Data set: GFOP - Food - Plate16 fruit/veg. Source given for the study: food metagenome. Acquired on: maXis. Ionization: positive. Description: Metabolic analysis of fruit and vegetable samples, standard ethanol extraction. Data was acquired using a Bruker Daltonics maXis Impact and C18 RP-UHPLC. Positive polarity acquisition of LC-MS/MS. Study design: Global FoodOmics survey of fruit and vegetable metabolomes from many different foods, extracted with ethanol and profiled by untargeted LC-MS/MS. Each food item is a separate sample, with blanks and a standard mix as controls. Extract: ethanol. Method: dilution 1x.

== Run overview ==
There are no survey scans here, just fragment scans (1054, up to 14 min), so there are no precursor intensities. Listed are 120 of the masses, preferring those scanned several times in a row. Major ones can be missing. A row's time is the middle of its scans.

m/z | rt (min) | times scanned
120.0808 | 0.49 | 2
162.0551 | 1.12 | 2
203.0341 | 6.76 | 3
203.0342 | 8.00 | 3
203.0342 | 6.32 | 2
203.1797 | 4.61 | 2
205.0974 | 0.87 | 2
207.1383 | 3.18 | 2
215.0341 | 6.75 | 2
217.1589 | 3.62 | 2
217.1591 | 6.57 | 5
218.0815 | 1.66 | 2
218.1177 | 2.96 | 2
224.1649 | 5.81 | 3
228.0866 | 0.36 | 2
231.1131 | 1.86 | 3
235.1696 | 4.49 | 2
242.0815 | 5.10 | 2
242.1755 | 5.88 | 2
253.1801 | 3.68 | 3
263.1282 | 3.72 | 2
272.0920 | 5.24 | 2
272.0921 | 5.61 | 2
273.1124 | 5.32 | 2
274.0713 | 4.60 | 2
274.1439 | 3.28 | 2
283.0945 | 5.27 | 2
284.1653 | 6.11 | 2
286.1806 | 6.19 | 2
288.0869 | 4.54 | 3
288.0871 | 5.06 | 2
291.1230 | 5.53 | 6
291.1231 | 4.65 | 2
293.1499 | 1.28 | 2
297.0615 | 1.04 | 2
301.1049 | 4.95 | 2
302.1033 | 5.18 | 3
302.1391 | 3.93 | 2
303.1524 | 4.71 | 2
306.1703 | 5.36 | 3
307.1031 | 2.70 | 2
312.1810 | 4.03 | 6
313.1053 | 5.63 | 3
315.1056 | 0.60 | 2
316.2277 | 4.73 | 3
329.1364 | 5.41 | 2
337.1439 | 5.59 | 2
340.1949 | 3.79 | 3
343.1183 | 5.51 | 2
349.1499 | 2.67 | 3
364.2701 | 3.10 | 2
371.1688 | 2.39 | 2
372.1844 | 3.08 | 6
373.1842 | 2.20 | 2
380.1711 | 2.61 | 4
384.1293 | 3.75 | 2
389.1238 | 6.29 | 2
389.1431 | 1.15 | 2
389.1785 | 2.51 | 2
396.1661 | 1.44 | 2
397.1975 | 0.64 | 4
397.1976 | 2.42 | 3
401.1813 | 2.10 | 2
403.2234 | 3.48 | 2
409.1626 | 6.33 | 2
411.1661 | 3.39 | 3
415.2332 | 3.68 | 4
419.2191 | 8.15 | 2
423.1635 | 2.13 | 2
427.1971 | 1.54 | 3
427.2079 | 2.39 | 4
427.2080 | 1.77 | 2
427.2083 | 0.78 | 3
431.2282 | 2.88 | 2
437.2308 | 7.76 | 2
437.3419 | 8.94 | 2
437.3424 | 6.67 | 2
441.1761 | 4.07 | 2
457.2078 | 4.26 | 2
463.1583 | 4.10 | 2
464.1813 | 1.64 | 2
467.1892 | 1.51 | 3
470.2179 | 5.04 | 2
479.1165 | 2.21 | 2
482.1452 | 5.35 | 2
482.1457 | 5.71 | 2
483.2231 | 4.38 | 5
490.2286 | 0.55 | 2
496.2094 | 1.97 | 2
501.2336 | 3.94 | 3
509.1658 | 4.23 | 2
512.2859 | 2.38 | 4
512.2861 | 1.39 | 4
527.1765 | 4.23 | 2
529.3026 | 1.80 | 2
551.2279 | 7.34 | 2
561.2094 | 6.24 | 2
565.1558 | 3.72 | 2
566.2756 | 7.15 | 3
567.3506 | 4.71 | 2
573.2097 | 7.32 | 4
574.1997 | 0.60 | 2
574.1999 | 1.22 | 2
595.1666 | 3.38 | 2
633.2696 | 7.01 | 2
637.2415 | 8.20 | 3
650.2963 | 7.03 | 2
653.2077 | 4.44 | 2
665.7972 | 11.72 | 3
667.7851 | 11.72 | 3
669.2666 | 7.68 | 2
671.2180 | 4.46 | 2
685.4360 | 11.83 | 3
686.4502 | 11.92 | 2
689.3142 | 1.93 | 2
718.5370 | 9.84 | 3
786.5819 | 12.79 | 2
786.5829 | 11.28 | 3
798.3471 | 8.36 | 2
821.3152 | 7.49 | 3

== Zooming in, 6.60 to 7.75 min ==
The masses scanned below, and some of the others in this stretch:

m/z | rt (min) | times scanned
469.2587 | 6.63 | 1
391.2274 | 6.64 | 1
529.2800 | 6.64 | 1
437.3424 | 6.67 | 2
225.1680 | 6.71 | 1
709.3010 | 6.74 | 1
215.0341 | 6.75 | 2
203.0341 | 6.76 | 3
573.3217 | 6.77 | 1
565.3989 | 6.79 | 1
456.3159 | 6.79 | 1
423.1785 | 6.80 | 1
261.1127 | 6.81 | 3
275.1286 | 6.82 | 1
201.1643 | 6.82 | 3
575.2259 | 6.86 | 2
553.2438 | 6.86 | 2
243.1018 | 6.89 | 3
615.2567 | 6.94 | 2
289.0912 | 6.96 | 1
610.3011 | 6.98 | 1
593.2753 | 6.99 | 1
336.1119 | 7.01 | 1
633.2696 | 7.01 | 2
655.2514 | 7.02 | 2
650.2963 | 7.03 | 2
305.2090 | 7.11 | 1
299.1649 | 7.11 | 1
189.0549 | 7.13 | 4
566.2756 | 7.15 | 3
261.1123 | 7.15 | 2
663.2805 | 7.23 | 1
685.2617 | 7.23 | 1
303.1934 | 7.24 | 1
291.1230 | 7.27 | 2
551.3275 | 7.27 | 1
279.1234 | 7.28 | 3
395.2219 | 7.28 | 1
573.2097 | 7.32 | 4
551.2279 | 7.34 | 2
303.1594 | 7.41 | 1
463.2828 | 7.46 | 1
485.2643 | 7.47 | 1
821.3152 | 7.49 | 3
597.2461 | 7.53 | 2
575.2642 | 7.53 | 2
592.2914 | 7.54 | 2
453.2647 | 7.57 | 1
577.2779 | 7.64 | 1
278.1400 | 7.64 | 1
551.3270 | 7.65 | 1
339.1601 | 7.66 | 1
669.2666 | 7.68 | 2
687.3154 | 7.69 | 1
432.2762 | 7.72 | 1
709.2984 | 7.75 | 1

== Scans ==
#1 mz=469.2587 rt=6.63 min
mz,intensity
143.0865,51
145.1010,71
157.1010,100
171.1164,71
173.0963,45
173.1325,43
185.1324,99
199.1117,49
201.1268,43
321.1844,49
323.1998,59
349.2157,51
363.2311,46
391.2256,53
The ion is C28H37O6+.
Annotated peaks: m/z 145.1010 C11H13+ | m/z 157.1010 C12H13+ | m/z 171.1164 C13H15+ | m/z 173.0963 C12H13O+ | m/z 173.1325 C13H17+ | m/z 185.1324 C14H17+ | m/z 199.1117 C14H15O+ | m/z 201.1268 C14H17O+ | m/z 321.1844 C22H25O2+ | m/z 323.1998 C22H27O2+ | m/z 349.2157 C24H29O2+ | m/z 363.2311 C25H31O2+ | m/z 391.2256 C26H31O3+ (C2H6O3 lost)

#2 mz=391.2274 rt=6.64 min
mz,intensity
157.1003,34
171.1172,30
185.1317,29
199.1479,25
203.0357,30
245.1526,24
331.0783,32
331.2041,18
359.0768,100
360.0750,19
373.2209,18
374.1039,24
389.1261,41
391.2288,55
Best ion formula, uncertain: C26H31O3+. Another ion of the same compound would help confirm this.

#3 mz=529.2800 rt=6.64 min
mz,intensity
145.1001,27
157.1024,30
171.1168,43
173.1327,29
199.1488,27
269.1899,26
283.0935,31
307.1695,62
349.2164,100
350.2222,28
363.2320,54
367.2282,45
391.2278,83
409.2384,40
Ion C30H41O8+, likely [M+H]+ of C30H40O8; structure open.
Annotated peaks: m/z 171.1168 C13H15+ | m/z 173.1327 C13H17+ | m/z 199.1488 C15H19+ | m/z 269.1899 C19H25O+ | m/z 307.1695 C21H23O2+ | m/z 349.2164 C24H29O2+ | m/z 363.2320 C25H31O2+ | m/z 367.2282 C24H31O3+ | m/z 391.2278 C26H31O3+ | m/z 409.2384 C26H33O4+

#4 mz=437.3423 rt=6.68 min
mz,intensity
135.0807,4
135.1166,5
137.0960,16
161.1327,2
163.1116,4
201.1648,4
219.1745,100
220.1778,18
The ion is C30H45O2+. Likely class: Prenol lipids.
Annotated peaks: m/z 135.1166 C10H15+ | m/z 137.0960 C9H13O+ | m/z 219.1745 C15H23O+

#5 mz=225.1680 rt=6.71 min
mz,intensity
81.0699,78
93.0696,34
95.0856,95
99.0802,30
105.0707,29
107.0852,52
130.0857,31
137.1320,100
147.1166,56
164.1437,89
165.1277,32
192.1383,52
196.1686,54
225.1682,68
By mass alone: 137.1320 C10H17+, 107.0852 C8H11+, 95.0856 C7H11+, 93.0696 C7H9+, 81.0699 C6H9+.

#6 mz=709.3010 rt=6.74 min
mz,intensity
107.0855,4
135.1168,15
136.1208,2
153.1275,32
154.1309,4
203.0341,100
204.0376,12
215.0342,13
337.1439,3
The ion is C42H45O10+.
Annotated peaks: m/z 135.1168 C10H15+ | m/z 153.1275 C10H17O+ | m/z 203.0341 C11H7O4+ | m/z 215.0342 C12H7O4+
Candidates, with the chance of each: Epoxybergamottin, CC(=CCOc1c2ccoc2cc2oc(=O)ccc12)CCC1OC1(C)C as [2M+H]+ (0.25) | Lansiumarin C, C=C(C)C(O)CCC(C)=CCOc1c2occc2cc2ccc(=O)oc12 as [2M+H]+ (0.13) | C=C(C)C(CCC(C)=CCOc1c2ccoc2cc2oc(=O)ccc12)OC(C)(C)C(O)CCC(C)=CCOc1c2ccoc2cc2oc(=O)ccc12 as [M+H]+ (0.10) | CC(=CCOc1c2c(cc3occc13)OC1(C=C2)OC(CCC(C)=CCOc2c3ccoc3cc3oc(=O)ccc23)C(C)(C)O1)CCC1OC1(C)C as [M+H]+ (0.06) | CC(=CCOc1c2occc2cc2ccc(=O)oc12)CCC1OC1(C)C as [2M+H]+ (0.06) | something else (0.40)

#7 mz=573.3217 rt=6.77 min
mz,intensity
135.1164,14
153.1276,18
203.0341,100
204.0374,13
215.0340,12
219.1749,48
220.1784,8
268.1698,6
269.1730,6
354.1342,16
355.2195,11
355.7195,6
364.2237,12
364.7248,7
Best ion formula, uncertain: C36H45O6+.
Annotated peaks: m/z 135.1164 C10H15+ | m/z 153.1276 C10H17O+ | m/z 203.0341 C11H7O4+ | m/z 215.0340 C12H7O4+ | m/z 219.1749 C15H23O+ | m/z 364.2237 C21H32O5+•

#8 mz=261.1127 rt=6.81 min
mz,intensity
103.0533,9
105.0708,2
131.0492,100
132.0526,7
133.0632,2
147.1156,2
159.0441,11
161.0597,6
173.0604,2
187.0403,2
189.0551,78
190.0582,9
The ion is C15H17O4+. Likely class: Coumarins and derivatives. Possibly formed in the source.
Annotated peaks: m/z 103.0533 C8H7+ | m/z 131.0492 C9H7O+ | m/z 159.0441 C10H7O2+ | m/z 161.0597 C10H9O2+ | m/z 189.0551 C11H9O3+ (C4H8O lost)

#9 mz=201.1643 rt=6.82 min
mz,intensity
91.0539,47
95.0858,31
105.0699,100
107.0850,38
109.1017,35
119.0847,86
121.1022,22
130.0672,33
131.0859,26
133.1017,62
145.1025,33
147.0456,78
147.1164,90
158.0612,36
The ion is C15H21+.
Annotated peaks: m/z 91.0539 C7H7+ | m/z 95.0858 C7H11+ | m/z 105.0699 C8H9+ (C7H12 lost) | m/z 107.0850 C8H11+ (C7H10 lost) | m/z 109.1017 C8H13+ (C7H8 lost) | m/z 119.0847 C9H11+ (C6H10 lost) | m/z 131.0859 C10H11+ (C5H10 lost) | m/z 133.1017 C10H13+ (C5H8 lost) | m/z 147.1164 C11H15+ (C4H6 lost)

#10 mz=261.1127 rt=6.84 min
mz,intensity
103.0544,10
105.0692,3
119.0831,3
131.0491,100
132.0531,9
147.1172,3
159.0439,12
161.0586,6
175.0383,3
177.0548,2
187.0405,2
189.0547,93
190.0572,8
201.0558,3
The ion is C15H17O4+. Possibly formed in the source.
Annotated peaks: m/z 103.0544 C8H7+ | m/z 131.0491 C9H7O+ | m/z 159.0439 C10H7O2+ | m/z 189.0547 C11H9O3+ (C4H8O lost)

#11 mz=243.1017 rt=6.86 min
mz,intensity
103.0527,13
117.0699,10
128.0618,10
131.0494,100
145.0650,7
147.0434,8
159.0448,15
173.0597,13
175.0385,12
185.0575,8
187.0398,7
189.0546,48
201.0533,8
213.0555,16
The ion is C15H15O3+. Possibly formed in the source.
Annotated peaks: m/z 117.0699 C9H9+ | m/z 131.0494 C9H7O+ | m/z 145.0650 C10H9O+ (C5H6O2 lost) | m/z 147.0434 C9H7O2+ (C6H8O lost) | m/z 159.0448 C10H7O2+ (C5H8O lost) | m/z 173.0597 C11H9O2+ (C4H6O lost) | m/z 175.0385 C10H7O3+ (C5H8 lost) | m/z 187.0398 C11H7O3+ (C4H8 lost) | m/z 189.0546 C11H9O3+ (C4H6 lost) | m/z 213.0555 C13H9O3+ (C2H6 lost)

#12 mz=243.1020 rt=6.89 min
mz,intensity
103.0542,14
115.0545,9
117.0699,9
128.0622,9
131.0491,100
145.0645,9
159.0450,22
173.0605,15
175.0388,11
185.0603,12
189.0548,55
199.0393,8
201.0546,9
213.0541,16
The ion is C15H15O3+. Likely class: Coumarins and derivatives.
Annotated peaks: m/z 103.0542 C8H7+ | m/z 115.0545 C9H7+ | m/z 117.0699 C9H9+ | m/z 131.0491 C9H7O+ | m/z 145.0645 C10H9O+ (C5H6O2 lost) | m/z 159.0450 C10H7O2+ (C5H8O lost) | m/z 173.0605 C11H9O2+ (C4H6O lost) | m/z 175.0388 C10H7O3+ (C5H8 lost) | m/z 185.0603 C12H9O2+ (C3H6O lost) | m/z 189.0548 C11H9O3+ (C4H6 lost) | m/z 199.0393 C12H7O3+ (C3H8 lost) | m/z 201.0546 C12H9O3+ (C3H6 lost) | m/z 213.0541 C13H9O3+ (C2H6 lost)

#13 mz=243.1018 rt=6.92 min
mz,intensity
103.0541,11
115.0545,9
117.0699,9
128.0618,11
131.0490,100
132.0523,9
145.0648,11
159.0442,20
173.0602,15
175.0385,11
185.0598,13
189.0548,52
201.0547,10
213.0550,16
The ion is C15H15O3+. Likely class: Coumarins and derivatives.
Annotated peaks: m/z 103.0541 C8H7+ | m/z 115.0545 C9H7+ | m/z 117.0699 C9H9+ | m/z 128.0618 C10H8+• | m/z 131.0490 C9H7O+ | m/z 145.0648 C10H9O+ (C5H6O2 lost) | m/z 159.0442 C10H7O2+ (C5H8O lost) | m/z 173.0602 C11H9O2+ (C4H6O lost) | m/z 175.0385 C10H7O3+ (C5H8 lost) | m/z 185.0598 C12H9O2+ (C3H6O lost) | m/z 189.0548 C11H9O3+ (C4H6 lost) | m/z 201.0547 C12H9O3+ (C3H6 lost) | m/z 213.0550 C13H9O3+ (C2H6 lost)

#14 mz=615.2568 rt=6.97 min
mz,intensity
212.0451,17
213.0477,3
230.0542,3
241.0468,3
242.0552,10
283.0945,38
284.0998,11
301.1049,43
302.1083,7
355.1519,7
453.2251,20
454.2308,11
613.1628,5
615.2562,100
Ion C34H40NaO9+, likely [M+Na]+ of C34H40O9; structure open.
Annotated peaks: m/z 212.0451 C11H9NaO3+• | m/z 241.0468 C12H10NaO4+ | m/z 242.0552 C12H11NaO4+• | m/z 283.0945 C15H16NaO4+ | m/z 301.1049 C15H18NaO5+ | m/z 355.1519 C19H24NaO5+ | m/z 453.2251 C25H34NaO6+ | m/z 454.2308 C25H35NaO6+• | m/z 615.2562 precursor

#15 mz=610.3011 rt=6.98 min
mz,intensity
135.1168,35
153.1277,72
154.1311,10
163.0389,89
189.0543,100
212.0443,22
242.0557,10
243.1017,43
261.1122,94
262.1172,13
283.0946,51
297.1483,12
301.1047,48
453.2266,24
Appears at about the same time as scan 14, and the two masses fit one molecule, C34H40O9, as [M+Na]+ there and [M+NH4]+ here. The ion is then C34H44NO9+.
Annotated peaks: m/z 135.1168 C10H15+ | m/z 153.1277 C10H17O+ | m/z 163.0389 C9H7O3+ | m/z 189.0543 C11H9O3+ | m/z 243.1017 C15H15O3+ | m/z 261.1122 C15H17O4+ | m/z 297.1483 C19H21O3+ | m/z 453.2266 C27H33O6+

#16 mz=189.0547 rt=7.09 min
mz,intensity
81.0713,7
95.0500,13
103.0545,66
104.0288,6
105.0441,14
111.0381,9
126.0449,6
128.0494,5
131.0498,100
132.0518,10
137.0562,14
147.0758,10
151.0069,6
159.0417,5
The ion is C11H9O3+. Possibly formed in the source.
Annotated peaks: m/z 103.0545 C8H7+ (C3H2O3 lost) | m/z 131.0498 C9H7O+ (C2H2O2 lost)

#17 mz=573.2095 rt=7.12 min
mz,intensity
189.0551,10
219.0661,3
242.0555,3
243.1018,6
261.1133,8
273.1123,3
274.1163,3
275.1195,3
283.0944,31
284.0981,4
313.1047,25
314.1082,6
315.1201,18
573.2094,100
Best ion formula, uncertain: C31H34NaO9+. Another ion of the same compound would help confirm this.
Annotated peaks: m/z 189.0551 C11H9O3+ | m/z 219.0661 C12H11O4+ | m/z 242.0555 C12H11NaO4+• | m/z 243.1018 C15H15O3+ | m/z 273.1123 C16H17O4+ | m/z 283.0944 C15H16NaO4+ | m/z 313.1047 C16H18NaO5+ | m/z 315.1201 C16H20NaO5+ | m/z 573.2094 precursor

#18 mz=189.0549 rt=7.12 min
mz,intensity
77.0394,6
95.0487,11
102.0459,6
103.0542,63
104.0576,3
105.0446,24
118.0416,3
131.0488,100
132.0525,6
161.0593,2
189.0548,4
The ion is C11H9O3+.
Annotated peaks: m/z 77.0394 C6H5+ | m/z 103.0542 C8H7+ (C3H2O3 lost) | m/z 131.0488 C9H7O+ (C2H2O2 lost) | m/z 189.0548 precursor
Candidates for C11H10O4 [M+H-H2O]+, with the chance of each: 8-(hydroxymethyl)-7-methoxy-2H-chromen-2-one, COc1ccc2ccc(=O)oc2c1CO (0.11) | something else (0.89)

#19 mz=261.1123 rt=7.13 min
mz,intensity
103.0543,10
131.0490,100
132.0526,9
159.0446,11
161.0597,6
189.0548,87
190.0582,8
The ion is C15H17O4+. Likely class: Coumarins and derivatives.
Annotated peaks: m/z 103.0543 C8H7+ | m/z 131.0490 C9H7O+ | m/z 159.0446 C10H7O2+ | m/z 161.0597 C10H9O2+ | m/z 189.0548 C11H9O3+ (C4H8O lost)

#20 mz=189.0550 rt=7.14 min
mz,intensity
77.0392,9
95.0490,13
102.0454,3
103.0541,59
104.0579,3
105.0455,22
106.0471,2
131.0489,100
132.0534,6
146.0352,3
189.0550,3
The ion is C11H9O3+.
Annotated peaks: m/z 77.0392 C6H5+ | m/z 103.0541 C8H7+ (C3H2O3 lost) | m/z 131.0489 C9H7O+ (C2H2O2 lost) | m/z 189.0550 precursor
Candidates for C11H10O4 [M+H-H2O]+, with the chance of each: 8-(hydroxymethyl)-7-methoxy-2H-chromen-2-one, COc1ccc2ccc(=O)oc2c1CO (0.11) | something else (0.89)

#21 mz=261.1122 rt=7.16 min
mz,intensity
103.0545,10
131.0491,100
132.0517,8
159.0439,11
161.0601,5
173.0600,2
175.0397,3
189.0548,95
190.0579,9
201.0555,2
The ion is C15H17O4+. Likely class: Coumarins and derivatives.
Annotated peaks: m/z 103.0545 C8H7+ | m/z 131.0491 C9H7O+ | m/z 159.0439 C10H7O2+ | m/z 161.0601 C10H9O2+ | m/z 189.0548 C11H9O3+ (C4H8O lost)

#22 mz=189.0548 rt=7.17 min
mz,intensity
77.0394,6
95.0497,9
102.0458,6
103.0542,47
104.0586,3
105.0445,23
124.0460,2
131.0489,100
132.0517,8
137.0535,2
The ion is C11H9O3+. Possibly formed in the source.
Annotated peaks: m/z 77.0394 C6H5+ | m/z 103.0542 C8H7+ (C3H2O3 lost) | m/z 131.0489 C9H7O+ (C2H2O2 lost)

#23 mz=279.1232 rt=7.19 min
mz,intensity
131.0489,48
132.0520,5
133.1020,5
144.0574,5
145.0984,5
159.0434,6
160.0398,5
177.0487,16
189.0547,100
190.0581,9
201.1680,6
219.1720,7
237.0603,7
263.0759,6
Best ion formula, uncertain: C15H19O5+. Another ion of the same compound would help confirm this.
Annotated peaks: m/z 131.0489 C9H7O+ | m/z 133.1020 C10H13+ | m/z 159.0434 C10H7O2+ | m/z 189.0547 C11H9O3+ (C4H10O2 lost)

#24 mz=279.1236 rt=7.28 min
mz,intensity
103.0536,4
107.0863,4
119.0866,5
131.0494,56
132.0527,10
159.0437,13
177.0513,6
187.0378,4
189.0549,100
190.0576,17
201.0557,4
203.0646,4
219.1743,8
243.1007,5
Meranzin, C15H18O5, [M+H]+, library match (level 2). SMILES COc1ccc2ccc(=O)oc2c1CC(O)C(C)(C)O. Class: Coumarins and derivatives.
Annotated peaks: m/z 131.0494 C9H7O+ | m/z 159.0437 C10H7O2+ | m/z 189.0549 C11H9O3+ (*Cc1c(OC)ccc2ccc(=O)oc12) | m/z 243.1007 C15H15O3+ (2 H2O lost)

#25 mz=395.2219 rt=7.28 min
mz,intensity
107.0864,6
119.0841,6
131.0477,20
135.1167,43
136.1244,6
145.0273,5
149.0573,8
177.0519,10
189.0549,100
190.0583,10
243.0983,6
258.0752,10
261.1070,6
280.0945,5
Best ion formula, uncertain: C25H31O4+.
Annotated peaks: m/z 107.0864 C8H11+ | m/z 135.1167 C10H15+ | m/z 189.0549 C11H9O3+

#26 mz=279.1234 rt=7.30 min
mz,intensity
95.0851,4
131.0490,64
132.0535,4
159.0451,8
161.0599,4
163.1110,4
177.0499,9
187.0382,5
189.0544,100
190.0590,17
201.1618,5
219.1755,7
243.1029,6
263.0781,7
Best ion formula, uncertain: C15H19O5+. Another ion of the same compound would help confirm this.
Annotated peaks: m/z 131.0490 C9H7O+ | m/z 161.0599 C10H9O2+ | m/z 163.1110 C11H15O+ | m/z 189.0544 C11H9O3+ (C4H10O2 lost)

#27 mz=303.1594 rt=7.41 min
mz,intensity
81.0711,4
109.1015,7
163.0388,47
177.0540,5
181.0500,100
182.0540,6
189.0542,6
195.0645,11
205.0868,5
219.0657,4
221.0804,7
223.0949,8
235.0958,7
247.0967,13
Ion C18H23O4+, likely [M+H]+ of C18H22O4; structure open.
Annotated peaks: m/z 109.1015 C8H13+ | m/z 163.0388 C9H7O3+ | m/z 177.0540 C10H9O3+ | m/z 181.0500 C9H9O4+ | m/z 189.0542 C11H9O3+ | m/z 195.0645 C10H11O4+ | m/z 205.0868 C12H13O3+ (C6H10O lost) | m/z 219.0657 C12H11O4+ (C6H12 lost) | m/z 221.0804 C12H13O4+ (C6H10 lost) | m/z 235.0958 C13H15O4+ (C5H8 lost) | m/z 247.0967 C14H15O4+ (C4H8 lost)
Candidates for C18H22O4 [M+H]+, with the chance of each: CC(=O)c1c(O)cc2c(c1O)C=CC(C)(CCC=C(C)C)O2 (0.11) | CC(=O)c1c(O)cc(O)c2c1OC(C)(CCC=C(C)C)C=C2 (0.07) | C=C(C)C1CCC(C)=CC1c1c(O)cc(O)c(C(C)=O)c1O (0.06) | something else (0.76)

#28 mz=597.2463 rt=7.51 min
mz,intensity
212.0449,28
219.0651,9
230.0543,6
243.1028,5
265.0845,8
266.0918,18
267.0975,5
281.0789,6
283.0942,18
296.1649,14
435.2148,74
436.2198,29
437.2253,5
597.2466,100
Ion C34H38NaO8+, likely [M+Na]+ of C34H38O8; structure open. Likely class: Coumarins and derivatives.
Annotated peaks: m/z 212.0449 C11H9NaO3+• | m/z 219.0651 C12H11O4+ | m/z 265.0845 C15H14NaO3+ | m/z 266.0918 C15H15NaO3+• | m/z 281.0789 C15H14NaO4+ | m/z 283.0942 C15H16NaO4+ | m/z 597.2466 precursor

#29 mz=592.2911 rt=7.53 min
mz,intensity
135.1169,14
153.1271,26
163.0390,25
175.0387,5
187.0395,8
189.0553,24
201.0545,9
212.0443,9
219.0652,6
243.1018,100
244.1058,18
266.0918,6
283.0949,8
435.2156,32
Elutes with scan 28, and the two masses fit one molecule, C34H38O8, as [M+Na]+ there and [M+NH4]+ here. The ion is then C34H42NO8+.
Annotated peaks: m/z 135.1169 C10H15+ | m/z 153.1271 C10H17O+ | m/z 163.0390 C9H7O3+ | m/z 175.0387 C10H7O3+ | m/z 187.0395 C11H7O3+ | m/z 189.0553 C11H9O3+ | m/z 201.0545 C12H9O3+ | m/z 219.0652 C12H11O4+ | m/z 243.1018 C15H15O3+ | m/z 435.2156 C27H31O5+

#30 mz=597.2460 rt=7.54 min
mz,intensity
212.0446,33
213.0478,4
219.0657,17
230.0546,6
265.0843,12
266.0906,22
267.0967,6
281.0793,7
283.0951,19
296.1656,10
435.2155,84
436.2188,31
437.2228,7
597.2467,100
Ion C34H38NaO8+, likely [M+Na]+ of C34H38O8; structure open.
Annotated peaks: m/z 212.0446 C11H9NaO3+• | m/z 219.0657 C12H11O4+ | m/z 265.0843 C15H14NaO3+ | m/z 266.0906 C15H15NaO3+• | m/z 281.0793 C15H14NaO4+ | m/z 283.0951 C15H16NaO4+ | m/z 597.2467 precursor

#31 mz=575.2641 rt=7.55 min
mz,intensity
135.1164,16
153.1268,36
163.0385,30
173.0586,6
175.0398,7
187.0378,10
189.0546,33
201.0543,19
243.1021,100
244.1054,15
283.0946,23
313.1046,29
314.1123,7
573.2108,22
Elutes with scan 28, and together they fit one molecule, C34H38O8, as [M+Na]+ there and [M+H]+ here. So this ion is probably C34H39O8+.
Annotated peaks: m/z 135.1164 C10H15+ | m/z 153.1268 C10H17O+ | m/z 163.0385 C9H7O3+ | m/z 175.0398 C10H7O3+ | m/z 189.0546 C11H9O3+ | m/z 201.0543 C12H9O3+ | m/z 243.1021 C15H15O3+

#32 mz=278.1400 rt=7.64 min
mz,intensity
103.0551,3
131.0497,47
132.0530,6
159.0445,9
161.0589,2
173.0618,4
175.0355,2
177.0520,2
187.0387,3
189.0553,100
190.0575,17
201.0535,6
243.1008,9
Ranked ion formulas (unconfirmed): C15H20NO4+, score 0.29. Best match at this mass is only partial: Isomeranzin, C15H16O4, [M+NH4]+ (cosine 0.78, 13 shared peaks).

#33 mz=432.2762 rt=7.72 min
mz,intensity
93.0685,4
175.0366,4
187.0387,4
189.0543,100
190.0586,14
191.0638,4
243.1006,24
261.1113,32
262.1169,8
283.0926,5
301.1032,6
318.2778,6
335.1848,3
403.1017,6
Ranked ion formulas (unconfirmed): C25H38NO5+, score 0.28.

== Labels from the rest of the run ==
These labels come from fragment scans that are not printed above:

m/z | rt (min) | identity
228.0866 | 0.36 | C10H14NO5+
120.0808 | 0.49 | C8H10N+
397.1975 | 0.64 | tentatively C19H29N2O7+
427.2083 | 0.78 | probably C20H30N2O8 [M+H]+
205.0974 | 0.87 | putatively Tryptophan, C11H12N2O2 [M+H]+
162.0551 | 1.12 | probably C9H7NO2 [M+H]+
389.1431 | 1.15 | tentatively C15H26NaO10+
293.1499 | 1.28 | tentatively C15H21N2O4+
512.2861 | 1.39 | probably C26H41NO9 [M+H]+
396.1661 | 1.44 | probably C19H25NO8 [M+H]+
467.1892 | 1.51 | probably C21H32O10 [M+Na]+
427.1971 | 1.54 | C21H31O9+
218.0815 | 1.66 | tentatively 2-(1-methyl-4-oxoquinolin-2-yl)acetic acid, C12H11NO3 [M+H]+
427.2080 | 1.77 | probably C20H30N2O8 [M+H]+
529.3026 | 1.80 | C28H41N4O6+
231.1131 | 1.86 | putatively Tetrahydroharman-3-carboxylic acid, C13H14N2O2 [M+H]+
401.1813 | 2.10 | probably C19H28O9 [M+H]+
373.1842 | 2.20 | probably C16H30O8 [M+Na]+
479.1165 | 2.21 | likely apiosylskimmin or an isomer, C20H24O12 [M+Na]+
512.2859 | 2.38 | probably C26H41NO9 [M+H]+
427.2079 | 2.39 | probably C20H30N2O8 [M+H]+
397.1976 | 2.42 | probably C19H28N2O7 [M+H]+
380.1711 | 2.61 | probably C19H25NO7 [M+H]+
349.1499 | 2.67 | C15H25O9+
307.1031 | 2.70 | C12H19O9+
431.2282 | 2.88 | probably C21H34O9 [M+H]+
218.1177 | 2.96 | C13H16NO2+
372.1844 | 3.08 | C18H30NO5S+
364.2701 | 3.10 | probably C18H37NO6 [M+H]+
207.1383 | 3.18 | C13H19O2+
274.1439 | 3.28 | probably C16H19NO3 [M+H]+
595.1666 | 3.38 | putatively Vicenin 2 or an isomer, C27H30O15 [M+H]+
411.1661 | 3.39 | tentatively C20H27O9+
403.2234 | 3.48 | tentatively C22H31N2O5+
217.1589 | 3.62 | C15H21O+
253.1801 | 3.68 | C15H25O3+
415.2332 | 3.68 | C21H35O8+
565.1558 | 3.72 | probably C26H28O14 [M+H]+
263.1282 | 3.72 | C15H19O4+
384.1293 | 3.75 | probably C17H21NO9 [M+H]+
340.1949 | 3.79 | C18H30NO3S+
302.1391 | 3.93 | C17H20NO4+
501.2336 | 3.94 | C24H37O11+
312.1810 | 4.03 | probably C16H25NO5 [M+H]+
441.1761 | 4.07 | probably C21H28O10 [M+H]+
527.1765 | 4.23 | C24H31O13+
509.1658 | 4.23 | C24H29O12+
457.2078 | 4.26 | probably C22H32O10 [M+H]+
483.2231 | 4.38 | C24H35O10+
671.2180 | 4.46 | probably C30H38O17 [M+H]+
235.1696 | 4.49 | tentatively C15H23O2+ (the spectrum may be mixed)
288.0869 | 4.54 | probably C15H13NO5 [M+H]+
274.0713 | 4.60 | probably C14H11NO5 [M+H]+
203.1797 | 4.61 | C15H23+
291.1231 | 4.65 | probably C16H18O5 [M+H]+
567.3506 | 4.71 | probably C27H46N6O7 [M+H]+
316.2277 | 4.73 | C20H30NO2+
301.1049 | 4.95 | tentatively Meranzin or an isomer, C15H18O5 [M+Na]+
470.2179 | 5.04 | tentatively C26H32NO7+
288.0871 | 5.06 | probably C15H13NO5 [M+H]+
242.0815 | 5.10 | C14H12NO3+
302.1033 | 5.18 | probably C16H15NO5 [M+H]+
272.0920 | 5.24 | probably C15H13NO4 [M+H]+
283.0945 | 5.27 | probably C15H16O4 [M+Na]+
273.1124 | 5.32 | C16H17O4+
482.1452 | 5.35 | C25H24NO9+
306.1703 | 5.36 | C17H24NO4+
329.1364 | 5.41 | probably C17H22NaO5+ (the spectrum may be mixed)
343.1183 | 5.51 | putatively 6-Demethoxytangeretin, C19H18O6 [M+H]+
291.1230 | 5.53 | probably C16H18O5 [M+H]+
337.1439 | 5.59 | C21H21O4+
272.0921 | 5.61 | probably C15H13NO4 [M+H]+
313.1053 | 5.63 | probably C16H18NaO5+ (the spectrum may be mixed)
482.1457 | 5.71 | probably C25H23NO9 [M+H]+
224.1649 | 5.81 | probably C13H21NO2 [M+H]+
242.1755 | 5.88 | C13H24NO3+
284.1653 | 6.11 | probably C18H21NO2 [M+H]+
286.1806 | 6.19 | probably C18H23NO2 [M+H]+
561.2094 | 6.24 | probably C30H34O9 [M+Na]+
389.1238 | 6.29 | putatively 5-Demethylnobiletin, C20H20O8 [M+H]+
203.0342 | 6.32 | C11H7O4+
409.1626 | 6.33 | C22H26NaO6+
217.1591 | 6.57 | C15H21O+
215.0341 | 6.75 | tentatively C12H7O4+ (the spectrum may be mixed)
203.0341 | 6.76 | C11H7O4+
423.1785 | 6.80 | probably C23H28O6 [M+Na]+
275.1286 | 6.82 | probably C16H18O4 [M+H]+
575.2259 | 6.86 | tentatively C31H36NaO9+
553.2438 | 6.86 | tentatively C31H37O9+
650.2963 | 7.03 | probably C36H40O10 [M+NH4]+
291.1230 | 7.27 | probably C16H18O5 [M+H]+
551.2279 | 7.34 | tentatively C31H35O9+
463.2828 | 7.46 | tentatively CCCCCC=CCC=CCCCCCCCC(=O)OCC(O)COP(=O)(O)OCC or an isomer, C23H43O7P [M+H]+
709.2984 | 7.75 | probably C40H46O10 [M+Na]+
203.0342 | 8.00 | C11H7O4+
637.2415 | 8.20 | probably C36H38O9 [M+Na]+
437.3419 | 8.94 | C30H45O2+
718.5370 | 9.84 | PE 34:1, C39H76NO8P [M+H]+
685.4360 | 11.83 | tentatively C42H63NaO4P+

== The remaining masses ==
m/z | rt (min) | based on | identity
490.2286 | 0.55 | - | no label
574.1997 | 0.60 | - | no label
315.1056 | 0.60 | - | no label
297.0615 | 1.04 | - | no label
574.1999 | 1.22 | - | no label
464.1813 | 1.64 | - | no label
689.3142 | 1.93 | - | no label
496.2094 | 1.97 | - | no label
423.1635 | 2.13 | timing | probably [M+Na]+ of the molecule that gives 401.1813 (C19H28O9)
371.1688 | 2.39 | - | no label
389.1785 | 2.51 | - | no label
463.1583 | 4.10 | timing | probably [M+Na]+ of the molecule that gives 441.1761 (C21H28O10)
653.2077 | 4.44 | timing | probably [M+H-H2O]+ of the molecule that gives 671.2180 (C30H38O17)
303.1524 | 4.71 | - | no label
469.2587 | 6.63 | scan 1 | C28H37O6+
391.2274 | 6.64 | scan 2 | tentatively C26H31O3+
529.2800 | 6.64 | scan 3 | probably C30H40O8 [M+H]+
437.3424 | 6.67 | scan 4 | C30H45O2+
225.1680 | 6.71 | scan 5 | no label
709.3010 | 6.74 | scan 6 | C42H45O10+
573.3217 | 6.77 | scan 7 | tentatively C36H45O6+
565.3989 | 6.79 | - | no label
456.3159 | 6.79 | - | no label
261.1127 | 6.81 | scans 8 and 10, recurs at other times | C15H17O4+ (perhaps background, or a peak's tail)
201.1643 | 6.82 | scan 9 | C15H21+
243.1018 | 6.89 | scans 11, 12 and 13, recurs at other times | C15H15O3+ (perhaps background, or a peak's tail)
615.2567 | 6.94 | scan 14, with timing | probably [M+Na]+ of the molecule that gives 610.3011 (C34H40O9)
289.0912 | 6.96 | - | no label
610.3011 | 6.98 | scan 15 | probably C34H40O9 [M+NH4]+
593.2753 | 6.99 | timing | probably [M+H]+ of the molecule that gives 610.3011 (C34H40O9)
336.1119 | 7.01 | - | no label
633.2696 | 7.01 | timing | probably [M+H]+ of the molecule that gives 650.2963 (C36H40O10)
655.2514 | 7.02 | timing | probably [M+Na]+ of the molecule that gives 650.2963 (C36H40O10)
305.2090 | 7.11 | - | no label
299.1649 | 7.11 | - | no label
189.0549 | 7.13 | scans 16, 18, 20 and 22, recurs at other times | probably C11H9O3+ (perhaps background, or a peak's tail)
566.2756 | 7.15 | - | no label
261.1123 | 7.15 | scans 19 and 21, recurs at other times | C15H17O4+ (perhaps background, or a peak's tail)
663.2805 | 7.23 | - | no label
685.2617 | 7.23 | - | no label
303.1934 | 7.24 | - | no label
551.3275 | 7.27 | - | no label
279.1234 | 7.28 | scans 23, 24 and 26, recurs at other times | putatively Meranzin, C15H18O5 [M+H]+ (perhaps background, or a peak's tail)
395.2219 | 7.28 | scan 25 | tentatively C25H31O4+
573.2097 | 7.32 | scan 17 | tentatively C31H34NaO9+
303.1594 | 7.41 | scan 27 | probably C18H22O4 [M+H]+
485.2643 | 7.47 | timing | probably [M+Na]+ of the molecule that gives 463.2828 (tentatively CCCCCC=CCC=CCCCCCCCC(=O)OCC(O)COP(=O)(O)OCC or an isomer)
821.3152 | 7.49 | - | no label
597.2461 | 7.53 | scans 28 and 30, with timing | probably [M+Na]+ of the molecule that gives 575.2642 (C34H38O8)
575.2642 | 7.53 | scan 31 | probably C34H38O8 [M+H]+
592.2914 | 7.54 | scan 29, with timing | probably [M+NH4]+ of the molecule that gives 575.2642 (C34H38O8)
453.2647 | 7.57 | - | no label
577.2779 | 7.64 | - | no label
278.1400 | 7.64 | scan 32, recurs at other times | no label (perhaps background, or a peak's tail)
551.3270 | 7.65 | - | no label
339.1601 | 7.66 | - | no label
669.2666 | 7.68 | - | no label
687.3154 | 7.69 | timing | probably [M+H]+ of the molecule that gives 709.2984 (C40H46O10)
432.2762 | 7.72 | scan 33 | no label
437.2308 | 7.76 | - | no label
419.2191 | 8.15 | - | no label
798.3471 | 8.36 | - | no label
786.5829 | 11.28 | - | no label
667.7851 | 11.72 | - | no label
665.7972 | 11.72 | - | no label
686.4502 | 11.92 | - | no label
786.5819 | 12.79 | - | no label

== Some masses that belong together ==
- At 2.10 min, 2 masses probably come from one molecule, C19H28O9: 401.1813 [M+H]+ and 423.1635 [M+Na]+.
- At 4.07 min, 2 masses probably come from one molecule, C21H28O10: 441.1761 [M+H]+ and 463.1583 [M+Na]+.
- At 4.46 min, 2 masses probably come from one molecule, C30H38O17: 671.2180 [M+H]+ and 653.2077 [M+H-H2O]+.
- At 6.98 min, 3 masses probably come from one molecule, C34H40O9: 610.3011 [M+NH4]+, 593.2753 [M+H]+ and 615.2567 [M+Na]+.
- At 7.03 min, 3 masses probably come from one molecule, C36H40O10: 650.2963 [M+NH4]+, 633.2696 [M+H]+ and 655.2514 [M+Na]+.
- At 7.46 min, 2 masses probably come from one molecule, tentatively CCCCCC=CCC=CCCCCCCCC(=O)OCC(O)COP(=O)(O)OCC or an isomer (C23H43O7P): 463.2828 [M+H]+ and 485.2643 [M+Na]+.
- At 7.53 min, 3 masses probably come from one molecule, C34H38O8: 575.2642 [M+H]+, 597.2461 [M+Na]+ and 592.2914 [M+NH4]+.
- At 7.75 min, 2 masses probably come from one molecule, C40H46O10: 709.2984 [M+Na]+ and 687.3154 [M+H]+.